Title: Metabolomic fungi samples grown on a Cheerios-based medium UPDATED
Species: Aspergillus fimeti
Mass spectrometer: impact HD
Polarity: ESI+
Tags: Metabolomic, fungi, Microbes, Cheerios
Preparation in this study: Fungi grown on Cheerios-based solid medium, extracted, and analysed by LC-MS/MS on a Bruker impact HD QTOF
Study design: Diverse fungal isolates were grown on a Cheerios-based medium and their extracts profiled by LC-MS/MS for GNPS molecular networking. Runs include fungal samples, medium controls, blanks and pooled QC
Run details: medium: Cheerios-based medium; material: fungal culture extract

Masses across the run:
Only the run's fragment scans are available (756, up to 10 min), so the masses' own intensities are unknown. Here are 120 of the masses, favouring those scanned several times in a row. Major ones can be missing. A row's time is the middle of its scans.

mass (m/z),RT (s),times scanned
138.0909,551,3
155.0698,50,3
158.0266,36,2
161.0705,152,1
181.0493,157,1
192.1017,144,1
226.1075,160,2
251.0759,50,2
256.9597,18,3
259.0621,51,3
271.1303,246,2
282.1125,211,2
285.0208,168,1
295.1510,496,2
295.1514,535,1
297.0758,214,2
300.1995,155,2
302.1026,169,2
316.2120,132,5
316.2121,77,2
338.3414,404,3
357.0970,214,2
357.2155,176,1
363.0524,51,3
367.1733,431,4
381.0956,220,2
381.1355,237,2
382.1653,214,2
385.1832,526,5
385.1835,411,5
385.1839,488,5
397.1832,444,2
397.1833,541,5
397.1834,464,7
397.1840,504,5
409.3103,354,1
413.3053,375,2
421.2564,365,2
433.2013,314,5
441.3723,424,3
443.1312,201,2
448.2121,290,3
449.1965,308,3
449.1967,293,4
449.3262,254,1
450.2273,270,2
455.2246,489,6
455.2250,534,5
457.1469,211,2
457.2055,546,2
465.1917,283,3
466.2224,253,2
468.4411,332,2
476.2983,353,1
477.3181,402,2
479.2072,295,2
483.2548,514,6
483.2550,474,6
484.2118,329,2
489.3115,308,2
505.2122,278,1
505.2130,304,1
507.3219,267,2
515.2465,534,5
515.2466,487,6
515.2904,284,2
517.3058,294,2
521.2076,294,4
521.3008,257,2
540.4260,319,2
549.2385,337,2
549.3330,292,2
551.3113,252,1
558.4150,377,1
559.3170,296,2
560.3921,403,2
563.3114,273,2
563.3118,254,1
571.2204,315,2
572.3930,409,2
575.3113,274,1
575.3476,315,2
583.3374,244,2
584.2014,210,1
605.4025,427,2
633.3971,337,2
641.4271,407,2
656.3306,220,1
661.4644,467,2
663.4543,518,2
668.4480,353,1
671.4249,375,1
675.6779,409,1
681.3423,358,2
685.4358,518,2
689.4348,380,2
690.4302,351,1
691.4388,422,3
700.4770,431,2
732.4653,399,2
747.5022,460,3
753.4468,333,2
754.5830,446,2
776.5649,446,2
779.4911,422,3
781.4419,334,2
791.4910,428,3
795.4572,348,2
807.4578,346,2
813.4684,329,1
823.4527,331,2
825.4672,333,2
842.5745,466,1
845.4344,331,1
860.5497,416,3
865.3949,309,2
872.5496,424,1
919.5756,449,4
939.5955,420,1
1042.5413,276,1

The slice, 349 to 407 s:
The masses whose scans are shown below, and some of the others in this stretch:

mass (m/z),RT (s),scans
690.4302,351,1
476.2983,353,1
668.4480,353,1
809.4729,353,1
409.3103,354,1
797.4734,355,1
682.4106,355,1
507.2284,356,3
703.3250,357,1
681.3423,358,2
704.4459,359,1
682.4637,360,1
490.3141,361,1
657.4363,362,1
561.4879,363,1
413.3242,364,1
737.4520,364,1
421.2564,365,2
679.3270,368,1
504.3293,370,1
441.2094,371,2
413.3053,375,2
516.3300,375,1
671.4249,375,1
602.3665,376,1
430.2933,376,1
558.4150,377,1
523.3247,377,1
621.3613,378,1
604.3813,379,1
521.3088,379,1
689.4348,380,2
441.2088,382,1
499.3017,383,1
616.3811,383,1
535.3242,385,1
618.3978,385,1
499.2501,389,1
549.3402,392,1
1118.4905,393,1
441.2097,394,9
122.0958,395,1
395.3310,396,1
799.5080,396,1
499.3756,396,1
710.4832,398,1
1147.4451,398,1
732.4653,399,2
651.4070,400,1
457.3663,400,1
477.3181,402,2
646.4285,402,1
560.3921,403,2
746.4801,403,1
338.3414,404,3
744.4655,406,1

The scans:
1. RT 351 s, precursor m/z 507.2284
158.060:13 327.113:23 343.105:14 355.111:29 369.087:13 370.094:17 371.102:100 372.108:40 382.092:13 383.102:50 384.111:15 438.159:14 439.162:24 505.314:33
Best ion formula, uncertain: C32H31N2O4+. (p = 0.76).
Fragment ions: 438.159 = C32H22O2+•; 384.111 = C23H16N2O4+•; 383.102 = C23H15N2O4+; 371.102 = C22H15N2O4+; 370.094 = C22H14N2O4+•; 369.087 = C22H13N2O4+; 327.113 = C21H15N2O2+; 158.060 = C10H8NO+
Candidates for C32H30N2O4 [M+H]+, with the chance of each: Asterriquinone, C=CC(C)(C)n1cc(C2=C(O)C(=O)C(c3cn(C(C)(C)C=C)c4ccccc34)=C(O)C2=O)c2ccccc21 0.11; Demethylasterriquinone B1, C=CC(C)(C)c1[nH]c2ccccc2c1C1=C(O)C(=O)C(c2c[nH]c3c(CC=C(C)C)cccc23)=C(O)C1=O 0.07; C=CC(C)(C)n1cc(C2=C(O)C(=O)C(c3cc4ccccc4n3C(C)(C)C=C)=C(O)C2=O)c2ccccc21 0.04; isoARQ, C=CC(C)(C)n1cc(C2=C(O)C(=O)C(c3c(CC=C(C)C)[nH]c4ccccc34)=C(O)C2=O)c2ccccc21 0.03; not listed 0.75

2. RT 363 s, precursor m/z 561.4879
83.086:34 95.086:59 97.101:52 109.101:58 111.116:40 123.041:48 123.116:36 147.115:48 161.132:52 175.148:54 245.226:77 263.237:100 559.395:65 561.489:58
Ion formula C36H65O4+; adduct and structure open. (p = 1.00).
Fragment ions: 561.489 = C36H65O4+ precursor; 263.237 = C18H31O+; 245.226 = C18H29+; 175.148 = C13H19+; 161.132 = C12H17+; 123.116 = C9H15+; 111.116 = C8H15+; 109.101 = C8H13+; 97.101 = C7H13+; 95.086 = C7H11+; 83.086 = C6H11+

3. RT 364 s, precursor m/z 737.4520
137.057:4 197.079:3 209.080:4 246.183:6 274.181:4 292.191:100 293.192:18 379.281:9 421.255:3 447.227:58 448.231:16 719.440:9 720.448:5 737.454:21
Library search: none. Formula: undetermined.

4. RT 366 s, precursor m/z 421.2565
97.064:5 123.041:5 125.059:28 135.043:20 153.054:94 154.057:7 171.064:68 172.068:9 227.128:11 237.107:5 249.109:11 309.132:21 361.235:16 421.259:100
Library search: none. Formula: undetermined. Neutral losses: C2H4O2 to 361.235. Small ions: 153.054 C8H9O3+, 125.059 C7H9O2+.

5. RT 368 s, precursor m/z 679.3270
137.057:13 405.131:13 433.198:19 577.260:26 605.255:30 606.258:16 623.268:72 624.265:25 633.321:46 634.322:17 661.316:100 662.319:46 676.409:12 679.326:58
Best ion formula, uncertain: C42H47O8+.

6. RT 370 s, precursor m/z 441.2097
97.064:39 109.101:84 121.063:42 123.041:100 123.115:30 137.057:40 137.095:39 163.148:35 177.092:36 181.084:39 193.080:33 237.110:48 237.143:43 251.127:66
Likely formula C20H34O9 ([M+Na]+, ion C20H34NaO9+). A better scan would help confirm this. (p = 0.79).
Fragment ions: 251.127 = C14H19O4+; 237.110 = C11H18NaO4+; 163.148 = C12H19+; 137.095 = C9H13O+; 137.057 = C6H10NaO2+; 123.041 = C5H8NaO2+; 121.063 = C6H10NaO+; 109.101 = C8H13+; 97.064 = C6H9O+

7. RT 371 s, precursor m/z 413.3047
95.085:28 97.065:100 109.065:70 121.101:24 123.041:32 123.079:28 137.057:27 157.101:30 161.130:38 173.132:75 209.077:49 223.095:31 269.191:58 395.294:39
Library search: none. Formula: undetermined. Neutral losses: H2O to 395.294. Small ions: 173.132 C13H17+, 157.101 C12H13+, 121.101 C9H13+, 97.065 C6H9O+, 95.085 C7H11+.

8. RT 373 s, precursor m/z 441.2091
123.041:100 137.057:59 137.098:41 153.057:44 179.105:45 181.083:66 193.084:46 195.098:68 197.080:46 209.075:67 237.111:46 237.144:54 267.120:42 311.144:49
Likely formula C20H34O9 ([M+Na]+, ion C20H34NaO9+). A better scan would help confirm this. (p = 0.81).
Fragment ions: 267.120 = C12H20NaO5+; 237.111 = C13H17O4+; 197.080 = C10H13O4+; 195.098 = C9H16NaO3+; 181.083 = C8H14NaO3+; 137.057 = C6H10NaO2+; 123.041 = C5H8NaO2+

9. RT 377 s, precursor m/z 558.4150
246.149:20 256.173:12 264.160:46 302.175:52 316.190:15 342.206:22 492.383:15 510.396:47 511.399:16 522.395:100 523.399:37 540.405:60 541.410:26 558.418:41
Best ion formula, uncertain: C34H56NO5+. (p = 0.70).
Fragment ions: 558.418 = C34H56NO5+ precursor; 540.405 = C34H54NO4+; 522.395 = C34H52NO3+; 492.383 = C33H50NO2+; 342.206 = C21H28NO3+; 316.190 = C19H26NO3+; 302.175 = C18H24NO3+; 264.160 = C15H22NO3+

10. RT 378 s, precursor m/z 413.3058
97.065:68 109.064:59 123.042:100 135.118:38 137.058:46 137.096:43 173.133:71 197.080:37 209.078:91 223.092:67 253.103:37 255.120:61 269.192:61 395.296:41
Ion formula C27H41O3+; adduct and structure open. A better scan would help confirm this.

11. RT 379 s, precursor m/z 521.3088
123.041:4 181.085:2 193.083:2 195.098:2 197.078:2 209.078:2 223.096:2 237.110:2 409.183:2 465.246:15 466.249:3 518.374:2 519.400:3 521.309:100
Likely formula C27H46O8 ([M+Na]+, ion C27H46NaO8+). A better scan would help confirm this. (p = 0.78).
Fragment ions: 521.309 = C27H46NaO8+ precursor; 465.246 = C23H38NaO8+; 409.183 = C19H30NaO8+; 237.110 = C11H18NaO4+; 223.096 = C12H15O4+; 209.078 = C9H14NaO4+; 197.078 = C8H14NaO4+; 195.098 = C9H16NaO3+; 193.083 = C9H14NaO3+; 181.085 = C10H13O3+; 123.041 = C5H8NaO2+

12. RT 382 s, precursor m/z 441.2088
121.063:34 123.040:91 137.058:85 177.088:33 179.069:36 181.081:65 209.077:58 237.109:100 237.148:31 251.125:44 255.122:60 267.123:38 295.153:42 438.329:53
Likely formula C20H34O9 ([M+Na]+, ion C20H34NaO9+). A better scan would help confirm this. (p = 0.80).
Fragment ions: 295.153 = C16H23O5+; 267.123 = C14H19O5+; 255.122 = C13H19O5+; 251.125 = C12H20NaO4+; 237.148 = C14H21O3+; 237.109 = C11H18NaO4+; 209.077 = C9H14NaO4+; 177.088 = C9H14NaO2+; 137.058 = C6H10NaO2+; 121.063 = C6H10NaO+

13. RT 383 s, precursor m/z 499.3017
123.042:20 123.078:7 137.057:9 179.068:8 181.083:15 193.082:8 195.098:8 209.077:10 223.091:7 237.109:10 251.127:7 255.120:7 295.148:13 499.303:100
Best ion formula, uncertain: C28H44NaO6+. A better scan would help confirm this. (p = 0.70).
Fragment ions: 499.303 = C28H44NaO6+ precursor; 255.120 = C11H20NaO5+; 251.127 = C14H19O4+; 237.109 = C11H18NaO4+; 193.082 = C9H14NaO3+; 181.083 = C8H14NaO3+; 179.068 = C8H12NaO3+; 137.057 = C6H10NaO2+; 123.078 = C6H12NaO+; 123.042 = C5H8NaO2+

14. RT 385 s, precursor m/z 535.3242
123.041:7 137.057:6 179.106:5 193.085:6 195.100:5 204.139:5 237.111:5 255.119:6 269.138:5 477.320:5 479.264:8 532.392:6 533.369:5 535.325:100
Best ion formula, uncertain: C28H48NaO8+. This ion alone may not settle the call. (p = 0.83).
Fragment ions: 535.325 = C28H48NaO8+ precursor; 477.320 = C28H45O6+; 269.138 = C14H21O5+; 255.119 = C11H20NaO5+; 237.111 = C13H17O4+; 195.100 = C9H16NaO3+; 193.085 = C11H13O3+; 179.106 = C11H15O2+; 137.057 = C6H10NaO2+; 123.041 = C5H8NaO2+

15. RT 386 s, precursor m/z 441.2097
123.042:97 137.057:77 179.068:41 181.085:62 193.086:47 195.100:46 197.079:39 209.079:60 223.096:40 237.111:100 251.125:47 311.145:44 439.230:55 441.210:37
Likely formula C20H34O9 ([M+Na]+, ion C20H34NaO9+). A better scan would help confirm this. (p = 0.80).
Fragment ions: 441.210 = C20H34NaO9+ precursor; 311.145 = C14H24NaO6+; 251.125 = C12H20NaO4+; 223.096 = C12H15O4+; 209.079 = C9H14NaO4+; 195.100 = C9H16NaO3+; 193.086 = C11H13O3+; 181.085 = C10H13O3+; 179.068 = C8H12NaO3+; 137.057 = C6H10NaO2+; 123.042 = C5H8NaO2+

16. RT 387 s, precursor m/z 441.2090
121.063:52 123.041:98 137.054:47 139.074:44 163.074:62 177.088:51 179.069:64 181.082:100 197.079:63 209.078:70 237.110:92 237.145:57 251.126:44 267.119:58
Likely formula C20H34O9 ([M+Na]+, ion C20H34NaO9+). A better scan would help confirm this. (p = 0.80).
Fragment ions: 267.119 = C12H20NaO5+; 237.145 = C12H22NaO3+; 237.110 = C11H18NaO4+; 209.078 = C9H14NaO4+; 177.088 = C9H14NaO2+; 139.074 = C8H11O2+; 123.041 = C5H8NaO2+

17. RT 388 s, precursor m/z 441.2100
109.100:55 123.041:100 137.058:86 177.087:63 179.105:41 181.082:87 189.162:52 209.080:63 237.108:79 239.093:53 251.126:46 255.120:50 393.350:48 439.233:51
Likely formula C20H34O9 ([M+Na]+, ion C20H34NaO9+). A better scan would help confirm this. (p = 0.80).
Fragment ions: 255.120 = C11H20NaO5+; 251.126 = C14H19O4+; 209.080 = C11H13O4+; 179.105 = C9H16NaO2+; 177.087 = C9H14NaO2+; 137.058 = C6H10NaO2+; 123.041 = C5H8NaO2+; 109.100 = C8H13+

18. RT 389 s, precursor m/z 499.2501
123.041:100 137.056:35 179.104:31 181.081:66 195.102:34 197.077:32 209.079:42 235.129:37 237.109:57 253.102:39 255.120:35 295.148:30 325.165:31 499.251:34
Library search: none. Formula: undetermined.

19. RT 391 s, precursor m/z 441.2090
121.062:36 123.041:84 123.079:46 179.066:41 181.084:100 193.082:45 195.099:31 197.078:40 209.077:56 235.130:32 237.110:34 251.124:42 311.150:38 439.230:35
Likely formula C20H34O9 ([M+Na]+, ion C20H34NaO9+). A better scan would help confirm this. (p = 0.80).
Fragment ions: 251.124 = C12H20NaO4+; 237.110 = C11H18NaO4+; 235.130 = C12H20NaO3+; 197.078 = C8H14NaO4+; 195.099 = C9H16NaO3+; 193.082 = C9H14NaO3+; 181.084 = C8H14NaO3+; 123.079 = C8H11O+; 123.041 = C5H8NaO2+; 121.062 = C6H10NaO+

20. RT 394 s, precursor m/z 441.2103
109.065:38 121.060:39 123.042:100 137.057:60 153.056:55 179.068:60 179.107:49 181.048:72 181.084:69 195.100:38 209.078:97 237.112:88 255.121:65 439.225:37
Likely formula C20H34O9 ([M+Na]+, ion C20H34NaO9+). A better scan would help confirm this. (p = 0.75).
Fragment ions: 255.121 = C13H19O5+; 237.112 = C13H17O4+; 209.078 = C9H14NaO4+; 181.084 = C8H14NaO3+; 179.107 = C11H15O2+; 179.068 = C8H12NaO3+; 137.057 = C6H10NaO2+; 123.042 = C5H8NaO2+; 109.065 = C7H9O+

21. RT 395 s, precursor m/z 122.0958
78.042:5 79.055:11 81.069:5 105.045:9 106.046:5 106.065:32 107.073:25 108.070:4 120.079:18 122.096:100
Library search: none. Formula: undetermined. Small ions: 106.065 C7H8N+, 81.069 C6H9+.

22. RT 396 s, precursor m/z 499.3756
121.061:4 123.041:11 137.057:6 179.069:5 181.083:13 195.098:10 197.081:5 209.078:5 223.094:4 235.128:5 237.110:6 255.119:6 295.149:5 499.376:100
Best ion formula, uncertain: C30H52NaO4+.

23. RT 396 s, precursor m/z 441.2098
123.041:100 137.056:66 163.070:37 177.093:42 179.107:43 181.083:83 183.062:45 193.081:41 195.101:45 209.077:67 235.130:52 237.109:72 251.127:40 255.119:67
Likely formula C20H34O9 ([M+Na]+, ion C20H34NaO9+). A better scan would help confirm this. (p = 0.81).
Fragment ions: 255.119 = C11H20NaO5+; 251.127 = C14H19O4+; 237.109 = C11H18NaO4+; 235.130 = C12H20NaO3+; 209.077 = C9H14NaO4+; 195.101 = C11H15O3+; 183.062 = C7H12NaO4+; 181.083 = C8H14NaO3+; 179.107 = C11H15O2+; 137.056 = C6H10NaO2+; 123.041 = C5H8NaO2+

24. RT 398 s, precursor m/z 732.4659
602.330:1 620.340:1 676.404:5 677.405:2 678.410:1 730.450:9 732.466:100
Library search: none. Tentative formulas, best first: C34H71NO13P+, score 0.24; C39H67NNaO10+, score 0.18.

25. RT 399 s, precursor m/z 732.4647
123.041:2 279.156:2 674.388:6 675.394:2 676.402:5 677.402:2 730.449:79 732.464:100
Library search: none. Tentative formulas, best first: C39H67NNaO10+, score 0.27.

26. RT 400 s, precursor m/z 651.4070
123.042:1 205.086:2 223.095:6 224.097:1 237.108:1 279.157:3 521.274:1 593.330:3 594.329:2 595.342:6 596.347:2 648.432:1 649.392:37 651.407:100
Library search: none. Tentative formulas, best first: C34H60NaO10+, score 0.15. Neutral losses: C4H8 to 595.342.

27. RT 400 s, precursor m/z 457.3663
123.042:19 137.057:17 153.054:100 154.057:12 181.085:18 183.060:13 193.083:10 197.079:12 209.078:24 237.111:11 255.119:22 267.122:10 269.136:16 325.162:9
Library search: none. Formula: undetermined. Small ions: 153.054 C8H9O3+.

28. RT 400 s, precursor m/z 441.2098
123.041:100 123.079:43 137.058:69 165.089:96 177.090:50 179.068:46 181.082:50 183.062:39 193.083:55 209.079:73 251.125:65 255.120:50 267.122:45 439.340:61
Likely formula C20H34O9 ([M+Na]+, ion C20H34NaO9+). A better scan would help confirm this. (p = 0.81).
Fragment ions: 267.122 = C14H19O5+; 255.120 = C11H20NaO5+; 251.125 = C12H20NaO4+; 209.079 = C9H14NaO4+; 193.083 = C9H14NaO3+; 183.062 = C7H12NaO4+; 179.068 = C8H12NaO3+; 177.090 = C11H13O2+; 165.089 = C8H14NaO2+; 137.058 = C8H9O2+; 123.079 = C8H11O+; 123.041 = C5H8NaO2+

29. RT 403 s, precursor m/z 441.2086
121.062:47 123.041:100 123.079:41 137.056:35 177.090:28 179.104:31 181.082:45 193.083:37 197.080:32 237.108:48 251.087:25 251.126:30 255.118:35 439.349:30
Likely formula C20H34O9 ([M+Na]+, ion C20H34NaO9+). A better scan would help confirm this. (p = 0.80).
Fragment ions: 237.108 = C11H18NaO4+; 197.080 = C10H13O4+; 193.083 = C9H14NaO3+; 181.082 = C8H14NaO3+; 179.104 = C9H16NaO2+; 137.056 = C6H10NaO2+; 123.079 = C8H11O+; 123.041 = C5H8NaO2+; 121.062 = C6H10NaO+

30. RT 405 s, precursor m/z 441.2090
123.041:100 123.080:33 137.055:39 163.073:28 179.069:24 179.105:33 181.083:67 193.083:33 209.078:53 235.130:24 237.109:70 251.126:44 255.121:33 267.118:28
Likely formula C20H34O9 ([M+Na]+, ion C20H34NaO9+). A better scan would help confirm this. (p = 0.81).
Fragment ions: 251.126 = C12H20NaO4+; 237.109 = C11H18NaO4+; 235.130 = C12H20NaO3+; 209.078 = C9H14NaO4+; 193.083 = C9H14NaO3+; 181.083 = C8H14NaO3+; 179.105 = C11H15O2+; 179.069 = C10H11O3+; 163.073 = C8H12NaO2+; 123.080 = C8H11O+; 123.041 = C5H8NaO2+

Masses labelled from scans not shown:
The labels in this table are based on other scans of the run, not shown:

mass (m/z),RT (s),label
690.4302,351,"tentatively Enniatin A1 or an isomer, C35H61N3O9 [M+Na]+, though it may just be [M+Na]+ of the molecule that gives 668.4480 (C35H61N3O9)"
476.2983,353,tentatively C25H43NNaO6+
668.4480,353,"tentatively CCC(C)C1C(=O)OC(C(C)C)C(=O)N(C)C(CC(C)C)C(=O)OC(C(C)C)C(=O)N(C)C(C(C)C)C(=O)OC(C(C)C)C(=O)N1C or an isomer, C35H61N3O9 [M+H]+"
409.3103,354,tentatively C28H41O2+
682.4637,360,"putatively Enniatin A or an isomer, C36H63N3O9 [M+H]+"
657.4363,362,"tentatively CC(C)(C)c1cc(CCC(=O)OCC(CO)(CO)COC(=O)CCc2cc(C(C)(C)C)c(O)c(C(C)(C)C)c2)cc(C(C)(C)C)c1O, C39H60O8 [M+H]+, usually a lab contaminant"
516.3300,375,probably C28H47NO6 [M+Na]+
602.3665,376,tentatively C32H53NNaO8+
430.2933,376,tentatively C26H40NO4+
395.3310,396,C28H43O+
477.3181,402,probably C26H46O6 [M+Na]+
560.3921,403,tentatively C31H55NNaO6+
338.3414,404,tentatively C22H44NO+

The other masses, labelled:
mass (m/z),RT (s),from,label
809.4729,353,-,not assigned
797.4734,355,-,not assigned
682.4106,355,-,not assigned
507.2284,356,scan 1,tentatively C32H31N2O4+
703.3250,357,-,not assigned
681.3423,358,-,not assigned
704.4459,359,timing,probably [M+Na]+ of the molecule that gives 682.4637 (putatively Enniatin A or an isomer)
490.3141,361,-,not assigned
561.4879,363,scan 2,C36H65O4+
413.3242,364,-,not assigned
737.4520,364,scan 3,not assigned
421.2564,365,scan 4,not assigned
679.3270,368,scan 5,tentatively C42H47O8+
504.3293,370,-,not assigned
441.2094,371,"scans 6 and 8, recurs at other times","probably C20H34O9 [M+Na]+ (perhaps background, or a peak's tail)"
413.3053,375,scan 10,probably C27H41O3+
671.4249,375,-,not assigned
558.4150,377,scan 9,tentatively C34H56NO5+
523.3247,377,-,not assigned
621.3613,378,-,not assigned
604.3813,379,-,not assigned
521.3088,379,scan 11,probably C27H46O8 [M+Na]+
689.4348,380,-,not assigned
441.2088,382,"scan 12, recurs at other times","probably C20H34O9 [M+Na]+ (perhaps background, or a peak's tail)"
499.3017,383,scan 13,tentatively C28H44NaO6+
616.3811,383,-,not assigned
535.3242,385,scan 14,tentatively C28H48NaO8+
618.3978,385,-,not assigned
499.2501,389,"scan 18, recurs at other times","not assigned (perhaps background, or a peak's tail)"
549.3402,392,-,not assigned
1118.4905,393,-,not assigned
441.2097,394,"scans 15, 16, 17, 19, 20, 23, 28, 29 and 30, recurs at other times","probably C20H34O9 [M+Na]+ (perhaps background, or a peak's tail)"
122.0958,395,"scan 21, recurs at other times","not assigned (perhaps background, or a peak's tail)"
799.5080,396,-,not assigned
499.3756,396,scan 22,tentatively C30H52NaO4+
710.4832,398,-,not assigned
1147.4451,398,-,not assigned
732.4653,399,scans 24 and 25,not assigned
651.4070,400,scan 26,not assigned
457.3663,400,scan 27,not assigned
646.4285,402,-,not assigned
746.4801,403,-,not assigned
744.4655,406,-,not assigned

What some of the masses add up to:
- At 360 s, 2 masses probably come from one molecule, putatively Enniatin A or an isomer (C36H63N3O9): 682.4637 [M+H]+ and 704.4459 [M+Na]+.